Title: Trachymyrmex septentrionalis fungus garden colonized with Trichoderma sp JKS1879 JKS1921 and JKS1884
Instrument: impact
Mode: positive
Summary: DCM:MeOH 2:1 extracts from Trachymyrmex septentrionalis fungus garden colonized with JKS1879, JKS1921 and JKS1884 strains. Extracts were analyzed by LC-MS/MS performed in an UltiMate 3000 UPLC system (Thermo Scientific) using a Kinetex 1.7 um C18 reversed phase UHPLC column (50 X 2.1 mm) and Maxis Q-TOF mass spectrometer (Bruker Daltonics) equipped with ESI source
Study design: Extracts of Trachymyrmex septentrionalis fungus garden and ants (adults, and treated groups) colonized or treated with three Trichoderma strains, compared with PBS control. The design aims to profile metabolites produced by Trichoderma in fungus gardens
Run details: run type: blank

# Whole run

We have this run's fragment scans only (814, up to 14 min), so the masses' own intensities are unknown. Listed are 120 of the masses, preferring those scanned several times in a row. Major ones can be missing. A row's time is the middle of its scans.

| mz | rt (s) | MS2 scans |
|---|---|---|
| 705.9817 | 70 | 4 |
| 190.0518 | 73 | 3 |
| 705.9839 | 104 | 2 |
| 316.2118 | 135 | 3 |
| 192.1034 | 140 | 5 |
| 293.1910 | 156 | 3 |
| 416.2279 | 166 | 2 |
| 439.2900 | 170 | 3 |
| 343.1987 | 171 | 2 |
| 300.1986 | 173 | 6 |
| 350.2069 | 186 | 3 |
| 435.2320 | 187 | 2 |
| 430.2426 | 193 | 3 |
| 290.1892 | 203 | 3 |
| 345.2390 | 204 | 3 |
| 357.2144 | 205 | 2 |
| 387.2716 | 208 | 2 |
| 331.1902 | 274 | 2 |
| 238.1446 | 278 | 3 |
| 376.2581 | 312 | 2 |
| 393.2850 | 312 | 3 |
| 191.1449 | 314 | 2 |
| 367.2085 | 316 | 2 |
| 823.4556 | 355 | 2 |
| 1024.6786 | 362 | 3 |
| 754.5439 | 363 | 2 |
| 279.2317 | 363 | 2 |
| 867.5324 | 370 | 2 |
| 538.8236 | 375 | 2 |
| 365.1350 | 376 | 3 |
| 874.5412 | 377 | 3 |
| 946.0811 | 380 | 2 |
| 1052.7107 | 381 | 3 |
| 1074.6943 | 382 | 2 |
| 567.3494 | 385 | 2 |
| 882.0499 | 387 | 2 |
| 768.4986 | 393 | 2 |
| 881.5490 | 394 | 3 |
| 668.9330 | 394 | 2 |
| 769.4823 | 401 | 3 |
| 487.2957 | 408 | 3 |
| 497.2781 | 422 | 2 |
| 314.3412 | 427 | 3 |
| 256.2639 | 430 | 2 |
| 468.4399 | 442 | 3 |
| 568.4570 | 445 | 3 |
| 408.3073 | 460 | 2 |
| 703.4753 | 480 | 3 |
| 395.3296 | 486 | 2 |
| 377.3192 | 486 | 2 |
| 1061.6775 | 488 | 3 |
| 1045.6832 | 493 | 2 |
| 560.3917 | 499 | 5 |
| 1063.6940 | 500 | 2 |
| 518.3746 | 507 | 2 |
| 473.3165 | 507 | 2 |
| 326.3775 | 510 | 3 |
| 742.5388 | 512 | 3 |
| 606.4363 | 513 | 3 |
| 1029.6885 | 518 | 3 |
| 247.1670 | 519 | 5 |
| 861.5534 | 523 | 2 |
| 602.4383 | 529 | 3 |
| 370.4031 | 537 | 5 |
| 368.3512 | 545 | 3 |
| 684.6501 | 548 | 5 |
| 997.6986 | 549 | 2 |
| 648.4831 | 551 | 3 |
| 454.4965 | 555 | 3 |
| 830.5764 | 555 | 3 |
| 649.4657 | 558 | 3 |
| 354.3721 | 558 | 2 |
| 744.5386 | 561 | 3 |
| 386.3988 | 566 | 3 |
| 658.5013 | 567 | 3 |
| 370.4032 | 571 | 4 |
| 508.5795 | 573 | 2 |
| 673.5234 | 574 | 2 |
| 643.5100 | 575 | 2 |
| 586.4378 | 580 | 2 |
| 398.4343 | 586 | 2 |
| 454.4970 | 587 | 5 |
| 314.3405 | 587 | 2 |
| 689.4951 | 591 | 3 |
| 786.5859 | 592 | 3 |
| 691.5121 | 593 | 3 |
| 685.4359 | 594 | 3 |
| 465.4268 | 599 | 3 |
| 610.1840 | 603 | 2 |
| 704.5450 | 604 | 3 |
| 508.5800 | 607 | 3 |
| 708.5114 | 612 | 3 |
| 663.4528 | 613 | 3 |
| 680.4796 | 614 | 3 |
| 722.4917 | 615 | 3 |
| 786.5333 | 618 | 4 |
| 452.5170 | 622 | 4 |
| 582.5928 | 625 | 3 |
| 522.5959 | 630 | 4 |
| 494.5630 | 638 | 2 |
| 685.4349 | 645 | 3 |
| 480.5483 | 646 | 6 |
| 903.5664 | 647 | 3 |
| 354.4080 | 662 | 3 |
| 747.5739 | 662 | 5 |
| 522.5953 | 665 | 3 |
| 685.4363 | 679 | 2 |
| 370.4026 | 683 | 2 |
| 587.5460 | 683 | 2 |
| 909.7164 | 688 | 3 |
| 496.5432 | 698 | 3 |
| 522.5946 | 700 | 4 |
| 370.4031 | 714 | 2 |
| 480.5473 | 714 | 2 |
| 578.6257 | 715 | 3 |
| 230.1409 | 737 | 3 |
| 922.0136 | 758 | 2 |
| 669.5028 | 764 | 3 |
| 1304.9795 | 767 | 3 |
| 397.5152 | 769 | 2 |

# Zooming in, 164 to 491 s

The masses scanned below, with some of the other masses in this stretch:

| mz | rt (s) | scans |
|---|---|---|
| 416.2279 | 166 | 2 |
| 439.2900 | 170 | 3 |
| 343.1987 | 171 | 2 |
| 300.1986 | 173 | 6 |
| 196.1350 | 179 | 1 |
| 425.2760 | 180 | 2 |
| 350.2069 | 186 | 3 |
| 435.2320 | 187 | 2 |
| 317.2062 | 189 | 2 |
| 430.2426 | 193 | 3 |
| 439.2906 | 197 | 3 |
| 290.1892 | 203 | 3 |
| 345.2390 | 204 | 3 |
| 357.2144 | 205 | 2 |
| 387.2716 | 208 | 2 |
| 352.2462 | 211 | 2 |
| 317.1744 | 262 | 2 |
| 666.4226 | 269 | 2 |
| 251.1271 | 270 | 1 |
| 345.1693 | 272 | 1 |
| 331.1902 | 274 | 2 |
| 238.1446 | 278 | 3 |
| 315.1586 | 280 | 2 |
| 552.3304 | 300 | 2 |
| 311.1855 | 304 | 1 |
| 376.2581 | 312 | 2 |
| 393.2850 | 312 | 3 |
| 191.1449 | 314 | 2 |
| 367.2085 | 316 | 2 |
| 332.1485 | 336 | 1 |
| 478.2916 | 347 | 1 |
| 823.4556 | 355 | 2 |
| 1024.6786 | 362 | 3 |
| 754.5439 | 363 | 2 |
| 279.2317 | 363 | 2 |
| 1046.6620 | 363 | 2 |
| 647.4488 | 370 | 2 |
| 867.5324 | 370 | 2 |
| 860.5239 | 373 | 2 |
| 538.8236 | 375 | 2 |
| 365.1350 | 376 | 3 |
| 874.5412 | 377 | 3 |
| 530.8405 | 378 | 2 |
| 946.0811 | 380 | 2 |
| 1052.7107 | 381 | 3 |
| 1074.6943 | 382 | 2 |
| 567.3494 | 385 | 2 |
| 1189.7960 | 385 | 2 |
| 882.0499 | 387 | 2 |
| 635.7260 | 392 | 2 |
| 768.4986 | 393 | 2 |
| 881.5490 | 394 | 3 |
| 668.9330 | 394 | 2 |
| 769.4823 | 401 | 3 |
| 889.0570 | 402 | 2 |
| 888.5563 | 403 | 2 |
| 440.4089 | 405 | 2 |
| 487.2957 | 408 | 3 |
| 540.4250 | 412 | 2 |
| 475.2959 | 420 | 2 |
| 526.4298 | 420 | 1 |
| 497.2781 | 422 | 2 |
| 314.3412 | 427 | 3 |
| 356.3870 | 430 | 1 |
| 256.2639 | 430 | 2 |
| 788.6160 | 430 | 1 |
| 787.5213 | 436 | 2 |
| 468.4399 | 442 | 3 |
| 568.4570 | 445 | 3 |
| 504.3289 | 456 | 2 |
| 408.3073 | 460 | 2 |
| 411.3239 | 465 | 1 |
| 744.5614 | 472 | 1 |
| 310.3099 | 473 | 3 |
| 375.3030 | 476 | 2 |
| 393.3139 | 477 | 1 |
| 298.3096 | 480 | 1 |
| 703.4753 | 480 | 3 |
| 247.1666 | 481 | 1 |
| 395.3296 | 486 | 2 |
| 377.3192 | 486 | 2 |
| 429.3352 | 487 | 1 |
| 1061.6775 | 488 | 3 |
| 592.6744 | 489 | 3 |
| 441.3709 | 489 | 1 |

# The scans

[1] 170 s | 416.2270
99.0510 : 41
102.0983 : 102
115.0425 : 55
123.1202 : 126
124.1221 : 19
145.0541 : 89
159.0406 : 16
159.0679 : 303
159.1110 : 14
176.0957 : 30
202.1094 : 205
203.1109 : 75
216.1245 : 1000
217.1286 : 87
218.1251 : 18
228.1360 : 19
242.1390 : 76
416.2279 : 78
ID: Likely formula C20H33NO8 ([M+H]+, ion C20H34NO8+). Confidence 0.97.
Assigned peaks: 159.0679 = C10H9NO+•; 202.1094 = C9H16NO4+; 216.1245 = C10H18NO4+; 242.1390 = C12H20NO4+; 416.2279 = C20H34NO8+ precursor
Candidates for C20H33NO8 [M+H]+, with the chance of each: COC(=O)CCC(=O)OCCN1C(C)(C)CC(OC(=O)CCC(=O)O)CC1(C)C (in silico) (0.17); other (0.83)

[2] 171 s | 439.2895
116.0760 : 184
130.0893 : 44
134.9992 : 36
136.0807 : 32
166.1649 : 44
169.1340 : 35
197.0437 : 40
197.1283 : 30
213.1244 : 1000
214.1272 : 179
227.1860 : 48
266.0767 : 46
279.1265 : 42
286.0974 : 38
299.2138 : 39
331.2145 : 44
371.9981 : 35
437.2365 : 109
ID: Likely formula C22H38N4O5 ([M+H]+, ion C22H39N4O5+). Confidence 0.92. Class: Polypeptides.
Assigned peaks: 213.1244 = C10H17N2O3+
Candidates for C22H38N4O5 [M+H]+, with the chance of each: CCC(C)C(N)C(=O)NC(CC(C)C)C(=O)N1CCCC1C(=O)N1CCCC1C(=O)O (0.15); CCC(C)C(NC(=O)C(N)CC(C)C)C(=O)N1CCCC1C(=O)N1CCCC1C(=O)O (in silico) (0.06); CC(C)CC(N)C(=O)NC(CC(C)C)C(=O)N1CCCC1C(=O)N1CCCC1C(=O)O (in silico) (0.05); CCC(C)C(N)C(=O)NC(C(=O)N1CCCC1C(=O)N1CCCC1C(=O)O)C(C)CC (in silico) (0.04); other (0.70)

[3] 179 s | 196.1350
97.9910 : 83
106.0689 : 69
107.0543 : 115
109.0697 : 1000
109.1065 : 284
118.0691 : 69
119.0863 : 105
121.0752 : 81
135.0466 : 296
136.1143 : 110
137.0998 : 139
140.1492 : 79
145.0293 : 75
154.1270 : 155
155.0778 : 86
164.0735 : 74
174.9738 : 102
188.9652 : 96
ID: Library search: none. Formula: undetermined. Neutral losses: C2H4O2 to 136.1143. Small ions: 119.0863 C9H11+.

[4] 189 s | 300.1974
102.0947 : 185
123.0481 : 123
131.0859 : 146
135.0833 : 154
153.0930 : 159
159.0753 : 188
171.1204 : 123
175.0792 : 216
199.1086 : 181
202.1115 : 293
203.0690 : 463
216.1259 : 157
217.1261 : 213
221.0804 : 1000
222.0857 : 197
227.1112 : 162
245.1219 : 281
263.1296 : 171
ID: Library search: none. Formula: undetermined. Small ions: 153.0930 C9H13O2+, 131.0859 C10H11+.

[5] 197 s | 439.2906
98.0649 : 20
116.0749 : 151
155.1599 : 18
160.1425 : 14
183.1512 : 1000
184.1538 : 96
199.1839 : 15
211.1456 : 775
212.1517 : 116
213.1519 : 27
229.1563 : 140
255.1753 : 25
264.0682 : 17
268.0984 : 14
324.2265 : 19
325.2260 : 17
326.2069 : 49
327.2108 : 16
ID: Likely formula C22H38N4O5 ([M+H]+, ion C22H39N4O5+). Confidence 0.94. Class: Polypeptides.
Assigned peaks: 183.1512 = C10H19N2O+; 211.1456 = C11H19N2O2+; 229.1563 = C11H21N2O3+; 326.2069 = C16H28N3O4+
Candidates for C22H38N4O5 [M+H]+, with the chance of each: CC(C)CC(N)C(=O)N1CCCC1C(=O)NC(CC(C)C)C(=O)N1CCCC1C(=O)O (in silico) (0.07); CCC(C)C(N)C(=O)N1CCCC1C(=O)NC(CC(C)C)C(=O)N1CCCC1C(=O)O (in silico) (0.04); CCC(C)C(NC(=O)C1CCCN1C(=O)C(N)CC(C)C)C(=O)N1CCCC1C(=O)O (in silico) (0.03); other (0.86)

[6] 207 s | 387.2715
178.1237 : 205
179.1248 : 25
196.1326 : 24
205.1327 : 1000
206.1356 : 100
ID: The ion is C20H36N4NaO2+. Confidence 0.98.
Assigned peaks: 178.1237 = C11H16NO+; 205.1327 = C10H18N2NaO+

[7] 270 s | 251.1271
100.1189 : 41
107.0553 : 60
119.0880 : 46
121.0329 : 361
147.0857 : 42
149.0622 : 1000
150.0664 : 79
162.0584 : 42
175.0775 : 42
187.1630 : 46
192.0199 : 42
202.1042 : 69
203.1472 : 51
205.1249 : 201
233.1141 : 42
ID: Best ion formula, uncertain: C14H19O4+. This spectrum alone may not be enough to confirm it. Some main peaks are unassigned, so the spectrum may be mixed.

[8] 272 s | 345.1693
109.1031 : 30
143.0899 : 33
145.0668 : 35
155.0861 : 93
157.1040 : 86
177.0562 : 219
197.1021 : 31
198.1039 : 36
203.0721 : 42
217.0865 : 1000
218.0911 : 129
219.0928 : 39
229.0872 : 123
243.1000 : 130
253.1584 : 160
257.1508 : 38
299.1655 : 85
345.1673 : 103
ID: Likely formula C20H24O5 ([M+H]+, ion C20H25O5+). Confidence 0.95. Class: Prenol lipids.
Assigned peaks: 155.0861 = C12H11+; 177.0562 = C10H9O3+; 203.0721 = C12H11O3+; 217.0865 = C13H13O3+; 229.0872 = C14H13O3+; 253.1584 = C18H21O+ (C2H4O4 lost); 299.1655 = C19H23O3+ (CH2O2 lost)
Candidates for C20H24O5 [M+H]+, with the chance of each: CC(C(=O)O)c1ccc2c(c1)C(=O)CC1C(C)(C(=O)O)CCCC21C (in silico) (0.19); CC1(C(=O)O)CCCC2(C)C3=C(CCC12)C(=O)C1=C(CC3)C(=O)OC1 (0.05); other (0.76)

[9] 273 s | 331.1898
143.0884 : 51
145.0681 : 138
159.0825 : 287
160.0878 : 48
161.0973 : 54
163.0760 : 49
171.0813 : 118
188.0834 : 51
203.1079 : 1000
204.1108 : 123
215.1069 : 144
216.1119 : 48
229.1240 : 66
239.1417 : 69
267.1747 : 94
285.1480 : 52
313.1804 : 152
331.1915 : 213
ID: The ion is C20H27O4+. Confidence 1.00. Class: Prenol lipids.
Assigned peaks: 159.0825 = C11H11O+; 161.0973 = C11H13O+; 163.0760 = C10H11O2+; 171.0813 = C12H11O+; 203.1079 = C13H15O2+; 215.1069 = C14H15O2+; 229.1240 = C15H17O2+; 267.1747 = C19H23O+ (CH2O2 + H2O lost); 285.1480 = C18H21O3+ (C2H6O lost); 313.1804 = C20H25O3+ (H2O lost); 331.1915 = C20H27O4+ precursor

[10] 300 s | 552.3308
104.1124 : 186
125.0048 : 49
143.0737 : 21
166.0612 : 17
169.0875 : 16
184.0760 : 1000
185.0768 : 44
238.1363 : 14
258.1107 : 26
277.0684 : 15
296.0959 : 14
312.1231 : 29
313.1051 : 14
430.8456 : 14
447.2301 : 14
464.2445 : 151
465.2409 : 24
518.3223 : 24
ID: Likely formula C26H50NO9P ([M+H]+, ion C26H51NO9P+). Confidence 0.95. Class: Glycerophospholipids.
Assigned peaks: 184.0760 = C12H10NO+; 464.2445 = C21H39NO8P+ (C5H12O lost)

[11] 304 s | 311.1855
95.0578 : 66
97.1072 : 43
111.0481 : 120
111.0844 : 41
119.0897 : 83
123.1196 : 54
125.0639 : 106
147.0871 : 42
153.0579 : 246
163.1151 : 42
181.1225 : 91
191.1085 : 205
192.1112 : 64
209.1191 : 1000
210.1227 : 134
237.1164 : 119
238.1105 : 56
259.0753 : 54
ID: Likely formula C17H26O5 ([M+H]+, ion C17H27O5+). This scan alone may not settle the call. Confidence 0.77.
Assigned peaks: 181.1225 = C11H17O2+; 191.1085 = C12H15O2+; 209.1191 = C12H17O3+

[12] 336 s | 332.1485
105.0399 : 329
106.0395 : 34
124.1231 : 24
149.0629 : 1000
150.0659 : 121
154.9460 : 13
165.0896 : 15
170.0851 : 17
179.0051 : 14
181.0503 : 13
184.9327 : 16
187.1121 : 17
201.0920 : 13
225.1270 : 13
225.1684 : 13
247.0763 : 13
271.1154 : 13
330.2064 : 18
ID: Best ion formula, uncertain: C18H22NO5+. This ion alone may not settle the call. Some main peaks are unassigned, so the spectrum may be mixed.

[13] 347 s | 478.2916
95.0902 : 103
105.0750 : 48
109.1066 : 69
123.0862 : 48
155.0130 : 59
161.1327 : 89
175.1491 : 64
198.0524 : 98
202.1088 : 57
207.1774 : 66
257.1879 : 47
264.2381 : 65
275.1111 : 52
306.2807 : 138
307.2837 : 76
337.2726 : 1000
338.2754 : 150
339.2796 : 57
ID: Lipid: LPE 18:2 (C23H44NO7P, [M+H]+).
Assigned peaks: 161.1327 = C12H17+; 175.1491 = C13H19+; 198.0524 = C5H13NO5P+; 202.1088 = C9H16NO4+; 306.2807 = C20H36NO+

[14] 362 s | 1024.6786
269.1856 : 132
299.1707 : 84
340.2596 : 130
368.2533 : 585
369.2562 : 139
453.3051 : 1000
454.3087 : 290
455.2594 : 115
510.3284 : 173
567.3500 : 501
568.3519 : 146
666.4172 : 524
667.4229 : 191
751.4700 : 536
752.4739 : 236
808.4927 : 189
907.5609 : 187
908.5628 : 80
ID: Likely Hypocrin NPDG D, CCCCCCCC(=O)NC(C)(C)C(=O)NCC(=O)NC(C(=O)NC(C)(C)C(=O)NCC(=O)NCC(=O)NC(C(=O)NC(C)(C)C(=O)NCC(=O)NC(C(=O)NC(CO)CC(C)C)C(C)C)C(C)C)C(C)C or a close isomer (C49H89N11O12, [M+H]+). Confidence 0.75.

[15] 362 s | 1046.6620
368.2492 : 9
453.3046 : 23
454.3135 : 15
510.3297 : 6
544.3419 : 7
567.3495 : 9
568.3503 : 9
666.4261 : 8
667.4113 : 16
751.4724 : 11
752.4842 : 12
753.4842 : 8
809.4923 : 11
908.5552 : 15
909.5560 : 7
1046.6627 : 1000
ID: Appears at about the same time as scan 14, and the two masses fit one molecule, C49H89N11O12, as [M+H]+ there and [M+Na]+ here. [M+Na]+ of C49H89N11O12; a weak lead is Hypocrin NPDG D, CCCCCCCC(=O)NC(C)(C)C(=O)NCC(=O)NC(C(=O)NC(C)(C)C(=O)NCC(=O)NCC(=O)NC(C(=O)NC(C)(C)C(=O)NCC(=O)NC(C(=O)NC(CO)CC(C)C)C(C)C)C(C)C)C(C)C or something close to it. This ion alone may not settle the call. Confidence 0.70.

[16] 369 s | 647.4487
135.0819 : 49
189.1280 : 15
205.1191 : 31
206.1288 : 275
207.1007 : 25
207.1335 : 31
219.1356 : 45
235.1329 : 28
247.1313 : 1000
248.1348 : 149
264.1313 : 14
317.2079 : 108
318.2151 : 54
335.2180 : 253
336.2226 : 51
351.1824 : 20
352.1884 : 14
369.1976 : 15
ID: The ion is C36H64NaO8+. Confidence 0.93.
Assigned peaks: 135.0819 = C9H11O+; 219.1356 = C12H20NaO2+; 247.1313 = C13H20NaO3+

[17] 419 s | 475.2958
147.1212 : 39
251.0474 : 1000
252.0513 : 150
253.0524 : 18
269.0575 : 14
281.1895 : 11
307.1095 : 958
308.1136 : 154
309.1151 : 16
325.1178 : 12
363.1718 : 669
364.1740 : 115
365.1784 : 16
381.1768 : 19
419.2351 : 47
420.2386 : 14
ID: Likely formula C28H43O4P ([M+H]+, ion C28H44O4P+). Confidence 0.90. Class: Organic phosphoric acids and derivatives.
Assigned peaks: 251.0474 = C12H12O4P+; 307.1095 = C16H20O4P+; 363.1718 = C20H28O4P+; 419.2351 = C24H36O4P+ (C4H8 lost)

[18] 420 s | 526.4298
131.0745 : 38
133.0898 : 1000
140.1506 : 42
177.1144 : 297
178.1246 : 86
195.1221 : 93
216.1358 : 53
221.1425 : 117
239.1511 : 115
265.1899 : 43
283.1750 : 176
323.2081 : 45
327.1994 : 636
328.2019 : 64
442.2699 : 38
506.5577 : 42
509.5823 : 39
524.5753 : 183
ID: The ion is C27H60NO8+. Confidence 0.98. Class: Organooxygen compounds.
Assigned peaks: 178.1246 = C11H16NO+; 221.1425 = C13H19NO2+•; 239.1511 = C10H23O6+; 283.1750 = C12H27O7+

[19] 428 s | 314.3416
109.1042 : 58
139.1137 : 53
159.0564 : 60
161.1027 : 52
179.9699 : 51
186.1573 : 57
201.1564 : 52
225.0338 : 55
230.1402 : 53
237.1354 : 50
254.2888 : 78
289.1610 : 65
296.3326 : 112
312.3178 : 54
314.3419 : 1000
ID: Best ion formula, uncertain: C20H44NO+.

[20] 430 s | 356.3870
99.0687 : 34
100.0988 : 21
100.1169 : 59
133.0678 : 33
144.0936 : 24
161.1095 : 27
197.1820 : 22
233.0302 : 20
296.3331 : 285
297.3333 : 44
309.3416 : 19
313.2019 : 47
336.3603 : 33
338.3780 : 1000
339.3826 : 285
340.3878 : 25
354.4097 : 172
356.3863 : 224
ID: Likely formula C23H49NO ([M+H]+, ion C23H50NO+). Confidence 0.91.
Assigned peaks: 296.3331 = C20H42N+ (C3H8O lost); 338.3780 = C23H48N+ (H2O lost)

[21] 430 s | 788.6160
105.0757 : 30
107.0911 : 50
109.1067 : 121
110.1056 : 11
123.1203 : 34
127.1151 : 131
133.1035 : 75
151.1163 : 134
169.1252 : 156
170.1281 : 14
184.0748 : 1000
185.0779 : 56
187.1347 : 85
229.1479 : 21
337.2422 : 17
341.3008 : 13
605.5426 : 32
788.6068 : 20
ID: Level 3: PC 36:1 | C44H86NO8P | [M+H]+.
Assigned peaks: 184.0748 = C5H15NO4P+; 187.1347 = C10H19O3+

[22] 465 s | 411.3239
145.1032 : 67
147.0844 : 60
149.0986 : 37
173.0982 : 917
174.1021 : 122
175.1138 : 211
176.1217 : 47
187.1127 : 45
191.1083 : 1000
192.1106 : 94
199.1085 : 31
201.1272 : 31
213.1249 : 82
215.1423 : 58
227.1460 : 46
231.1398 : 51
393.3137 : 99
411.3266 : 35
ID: The ion is C28H43O2+. Confidence 1.00. Class: Steroids and steroid derivatives.
Assigned peaks: 145.1032 = C11H13+; 173.0982 = C12H13O+; 175.1138 = C12H15O+; 187.1127 = C13H15O+; 191.1083 = C12H15O2+; 227.1460 = C16H19O+; 231.1398 = C15H19O2+; 411.3266 = C28H43O2+ precursor

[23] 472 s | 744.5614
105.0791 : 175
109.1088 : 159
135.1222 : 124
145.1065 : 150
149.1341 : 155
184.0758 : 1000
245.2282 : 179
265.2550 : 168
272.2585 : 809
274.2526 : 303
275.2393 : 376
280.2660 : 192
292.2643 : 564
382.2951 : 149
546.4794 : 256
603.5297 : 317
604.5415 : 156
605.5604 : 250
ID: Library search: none. Ranked ion formulas (unconfirmed): C41H78NO10+, score 0.55. The first would be C41H77NO10 as [M+H]+. Assuming C41H78NO10+: peaks explained: 546.4794 C31H64NO6+, 382.2951 C22H40NO4+, 292.2643 C19H34NO+, 280.2660 C18H34NO+, 275.2393 C19H31O+, 274.2526 C19H32N+, 272.2585 C16H34NO2+, 265.2550 C18H33O+, 245.2282 C18H29+, 184.0758 C12H10NO+, 149.1341 C11H17+.

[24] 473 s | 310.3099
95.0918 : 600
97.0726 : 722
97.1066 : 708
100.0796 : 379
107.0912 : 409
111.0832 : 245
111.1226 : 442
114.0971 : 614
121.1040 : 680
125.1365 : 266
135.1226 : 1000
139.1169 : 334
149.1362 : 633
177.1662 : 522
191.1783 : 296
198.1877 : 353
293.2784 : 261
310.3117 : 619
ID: Best ion formula, uncertain: C20H40NO+. Some main peaks are unassigned, so the spectrum may be mixed.

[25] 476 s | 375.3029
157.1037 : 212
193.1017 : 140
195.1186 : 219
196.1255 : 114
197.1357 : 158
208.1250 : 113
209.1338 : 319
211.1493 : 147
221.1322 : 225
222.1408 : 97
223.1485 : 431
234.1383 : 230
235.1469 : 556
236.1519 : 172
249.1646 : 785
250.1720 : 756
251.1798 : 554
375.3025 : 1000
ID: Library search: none. Ranked ion formulas (unconfirmed): C20H43N2O2S+, score 0.10.

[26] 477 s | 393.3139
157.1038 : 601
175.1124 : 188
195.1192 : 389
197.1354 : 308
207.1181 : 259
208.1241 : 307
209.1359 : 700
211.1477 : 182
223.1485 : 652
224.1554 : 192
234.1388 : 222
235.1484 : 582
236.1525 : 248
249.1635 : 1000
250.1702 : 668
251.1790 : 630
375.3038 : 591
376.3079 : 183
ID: Best ion formula, uncertain: C28H41O+. Confidence 0.86.
Assigned peaks: 175.1124 = C12H15O+; 195.1192 = C15H15+; 207.1181 = C16H15+; 211.1477 = C16H19+; 223.1485 = C17H19+; 224.1554 = C17H20+•; 235.1484 = C18H19+; 249.1635 = C19H21+; 251.1790 = C19H23+; 375.3038 = C28H39+ (H2O lost)

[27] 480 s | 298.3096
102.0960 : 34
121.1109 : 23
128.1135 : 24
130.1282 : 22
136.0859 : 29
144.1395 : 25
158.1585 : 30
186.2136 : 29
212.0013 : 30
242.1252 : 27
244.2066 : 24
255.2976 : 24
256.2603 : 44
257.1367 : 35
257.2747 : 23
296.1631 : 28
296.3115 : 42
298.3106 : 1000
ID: Likely formula C19H39NO ([M+H]+, ion C19H40NO+).

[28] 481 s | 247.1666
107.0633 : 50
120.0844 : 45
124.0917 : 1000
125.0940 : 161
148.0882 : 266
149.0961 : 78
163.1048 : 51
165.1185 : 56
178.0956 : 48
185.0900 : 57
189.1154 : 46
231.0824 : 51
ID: Best ion formula, uncertain: C12H19N6+. This scan alone may not settle the call. Some main peaks are unassigned, so the spectrum may be mixed.

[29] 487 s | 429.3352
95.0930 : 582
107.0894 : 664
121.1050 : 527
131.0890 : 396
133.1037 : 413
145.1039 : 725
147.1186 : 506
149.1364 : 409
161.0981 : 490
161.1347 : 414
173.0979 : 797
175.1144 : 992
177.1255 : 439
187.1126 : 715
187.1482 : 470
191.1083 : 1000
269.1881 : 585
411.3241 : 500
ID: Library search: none. Formula: undetermined. Small ions: 161.1347 C12H17+, 147.1186 C11H15+.

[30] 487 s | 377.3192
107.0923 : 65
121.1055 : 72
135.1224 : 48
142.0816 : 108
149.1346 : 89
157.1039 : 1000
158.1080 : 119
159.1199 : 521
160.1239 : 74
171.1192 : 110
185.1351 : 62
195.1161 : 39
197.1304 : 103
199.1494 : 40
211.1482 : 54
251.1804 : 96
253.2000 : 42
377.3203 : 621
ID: Best ion formula, uncertain: C28H41+. This ion alone may not settle the call. Some main peaks are unassigned, so the spectrum may be mixed.

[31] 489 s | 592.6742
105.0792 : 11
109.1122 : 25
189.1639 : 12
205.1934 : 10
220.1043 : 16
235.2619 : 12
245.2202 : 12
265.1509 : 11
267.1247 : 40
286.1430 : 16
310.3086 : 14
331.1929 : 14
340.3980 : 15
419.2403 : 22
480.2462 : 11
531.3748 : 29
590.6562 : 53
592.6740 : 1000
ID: The ion is C41H86N+. This scan alone may not settle the call.

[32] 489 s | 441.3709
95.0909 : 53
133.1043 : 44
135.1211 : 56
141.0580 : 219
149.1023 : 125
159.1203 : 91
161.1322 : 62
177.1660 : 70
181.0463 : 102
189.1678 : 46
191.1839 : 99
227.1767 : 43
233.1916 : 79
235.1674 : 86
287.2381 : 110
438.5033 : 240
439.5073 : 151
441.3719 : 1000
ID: Best ion formula, uncertain: C30H49O2+.

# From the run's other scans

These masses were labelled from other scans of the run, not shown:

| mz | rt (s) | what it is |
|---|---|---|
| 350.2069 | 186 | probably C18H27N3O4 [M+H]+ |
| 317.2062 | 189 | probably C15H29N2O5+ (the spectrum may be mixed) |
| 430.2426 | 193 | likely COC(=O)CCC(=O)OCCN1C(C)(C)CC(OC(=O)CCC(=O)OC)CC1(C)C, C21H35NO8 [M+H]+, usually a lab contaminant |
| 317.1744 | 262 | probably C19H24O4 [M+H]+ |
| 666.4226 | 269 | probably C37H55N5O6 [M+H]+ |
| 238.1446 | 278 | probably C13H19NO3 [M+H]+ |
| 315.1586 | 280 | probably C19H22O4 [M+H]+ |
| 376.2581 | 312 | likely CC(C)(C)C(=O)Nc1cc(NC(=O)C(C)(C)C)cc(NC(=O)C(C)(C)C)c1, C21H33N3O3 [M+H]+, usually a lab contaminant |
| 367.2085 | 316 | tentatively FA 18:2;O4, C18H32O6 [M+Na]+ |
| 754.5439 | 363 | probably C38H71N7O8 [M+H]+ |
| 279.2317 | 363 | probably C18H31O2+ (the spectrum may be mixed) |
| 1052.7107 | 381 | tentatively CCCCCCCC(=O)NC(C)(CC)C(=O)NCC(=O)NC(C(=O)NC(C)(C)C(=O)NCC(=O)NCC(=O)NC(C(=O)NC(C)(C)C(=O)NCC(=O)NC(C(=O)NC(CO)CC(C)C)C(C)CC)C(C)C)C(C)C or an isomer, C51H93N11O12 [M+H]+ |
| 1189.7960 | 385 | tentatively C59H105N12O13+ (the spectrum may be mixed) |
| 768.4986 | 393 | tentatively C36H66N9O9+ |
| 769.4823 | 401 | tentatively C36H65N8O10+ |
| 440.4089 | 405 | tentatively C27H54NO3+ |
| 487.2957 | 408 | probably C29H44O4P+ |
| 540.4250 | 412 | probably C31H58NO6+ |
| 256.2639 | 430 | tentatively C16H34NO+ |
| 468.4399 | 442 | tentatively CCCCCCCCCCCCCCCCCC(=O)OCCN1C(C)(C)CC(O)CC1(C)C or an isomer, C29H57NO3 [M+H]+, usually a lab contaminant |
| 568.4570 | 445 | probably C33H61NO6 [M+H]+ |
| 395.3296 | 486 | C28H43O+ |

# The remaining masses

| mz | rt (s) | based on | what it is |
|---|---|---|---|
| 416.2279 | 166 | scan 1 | probably C20H33NO8 [M+H]+ |
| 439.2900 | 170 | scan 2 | probably C22H38N4O5 [M+H]+ |
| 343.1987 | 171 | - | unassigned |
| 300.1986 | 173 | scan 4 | unassigned |
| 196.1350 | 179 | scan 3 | unassigned |
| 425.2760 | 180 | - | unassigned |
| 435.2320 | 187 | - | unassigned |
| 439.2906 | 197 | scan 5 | probably C22H38N4O5 [M+H]+ |
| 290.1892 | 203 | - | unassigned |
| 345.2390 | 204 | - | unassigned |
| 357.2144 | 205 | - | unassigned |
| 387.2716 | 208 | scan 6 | C20H36N4NaO2+ |
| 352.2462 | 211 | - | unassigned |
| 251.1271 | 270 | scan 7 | tentatively C14H19O4+ (the spectrum may be mixed) |
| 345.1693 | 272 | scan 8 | probably C20H24O5 [M+H]+ |
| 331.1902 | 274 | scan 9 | C20H27O4+ |
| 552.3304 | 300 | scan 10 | probably C26H50NO9P [M+H]+ |
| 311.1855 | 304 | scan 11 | probably C17H26O5 [M+H]+ |
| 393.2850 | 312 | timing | probably [M+NH4]+ of the molecule that gives 376.2581 (C21H33N3O3), usually a lab contaminant |
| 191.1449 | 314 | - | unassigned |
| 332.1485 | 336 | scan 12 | tentatively C18H22NO5+ (the spectrum may be mixed) |
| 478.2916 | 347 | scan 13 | LPE 18:2, C23H44NO7P [M+H]+ |
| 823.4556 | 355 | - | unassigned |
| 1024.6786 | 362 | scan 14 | likely Hypocrin NPDG D or an isomer, C49H89N11O12 [M+H]+ |
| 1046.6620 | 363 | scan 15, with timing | probably [M+Na]+ of the molecule that gives 1024.6786 (likely Hypocrin NPDG D or an isomer) |
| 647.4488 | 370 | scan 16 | C36H64NaO8+ |
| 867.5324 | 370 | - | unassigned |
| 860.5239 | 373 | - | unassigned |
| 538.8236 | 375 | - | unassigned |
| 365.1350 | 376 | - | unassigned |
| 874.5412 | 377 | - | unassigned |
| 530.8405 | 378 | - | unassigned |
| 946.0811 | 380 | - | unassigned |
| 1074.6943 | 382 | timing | probably [M+Na]+ of the molecule that gives 1052.7107 (C51H93N11O12) |
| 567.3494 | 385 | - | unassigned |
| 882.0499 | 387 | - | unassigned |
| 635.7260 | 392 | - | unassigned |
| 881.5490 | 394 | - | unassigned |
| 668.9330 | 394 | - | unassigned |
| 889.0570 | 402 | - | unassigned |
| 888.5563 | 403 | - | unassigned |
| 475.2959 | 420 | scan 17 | probably C28H43O4P [M+H]+ |
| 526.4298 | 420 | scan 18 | C27H60NO8+ |
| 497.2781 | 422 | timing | probably [M+Na]+ of the molecule that gives 475.2959 (C28H43O4P) |
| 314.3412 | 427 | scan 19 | tentatively C20H44NO+ |
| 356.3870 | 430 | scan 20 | probably C23H49NO [M+H]+ |
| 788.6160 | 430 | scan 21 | PC 36:1, C44H86NO8P [M+H]+ |
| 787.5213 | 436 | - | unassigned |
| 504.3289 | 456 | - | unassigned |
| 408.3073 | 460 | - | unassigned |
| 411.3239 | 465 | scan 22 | C28H43O2+ |
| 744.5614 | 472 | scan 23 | unassigned |
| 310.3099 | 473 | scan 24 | tentatively C20H40NO+ (the spectrum may be mixed) |
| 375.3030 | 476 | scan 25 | unassigned |
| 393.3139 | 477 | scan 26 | tentatively C28H41O+ |
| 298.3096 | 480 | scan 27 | probably C19H39NO [M+H]+ |
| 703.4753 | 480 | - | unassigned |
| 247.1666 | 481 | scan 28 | tentatively C12H19N6+ (the spectrum may be mixed) |
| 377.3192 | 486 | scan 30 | tentatively C28H41+ (the spectrum may be mixed) |
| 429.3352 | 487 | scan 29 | unassigned |
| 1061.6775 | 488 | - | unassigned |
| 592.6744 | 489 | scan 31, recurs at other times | probably C41H86N+ (perhaps background, or a peak's tail) |
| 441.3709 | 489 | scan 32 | tentatively C30H49O2+ |

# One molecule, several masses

- At 312 s, 2 masses probably come from one molecule, likely CC(C)(C)C(=O)Nc1cc(NC(=O)C(C)(C)C)cc(NC(=O)C(C)(C)C)c1 (C21H33N3O3), usually a lab contaminant: 376.2581 [M+H]+ and 393.2850 [M+NH4]+.
- At 362 s, 2 masses probably come from one molecule, likely Hypocrin NPDG D or an isomer (C49H89N11O12): 1024.6786 [M+H]+ and 1046.6620 [M+Na]+.
- At 381 s, 2 masses probably come from one molecule, tentatively CCCCCCCC(=O)NC(C)(CC)C(=O)NCC(=O)NC(C(=O)NC(C)(C)C(=O)NCC(=O)NCC(=O)NC(C(=O)NC(C)(C)C(=O)NCC(=O)NC(C(=O)NC(CO)CC(C)C)C(C)CC)C(C)C)C(C)C or an isomer (C51H93N11O12): 1052.7107 [M+H]+ and 1074.6943 [M+Na]+.
- At 420 s, 2 masses probably come from one molecule, C28H43O4P: 475.2959 [M+H]+ and 497.2781 [M+Na]+.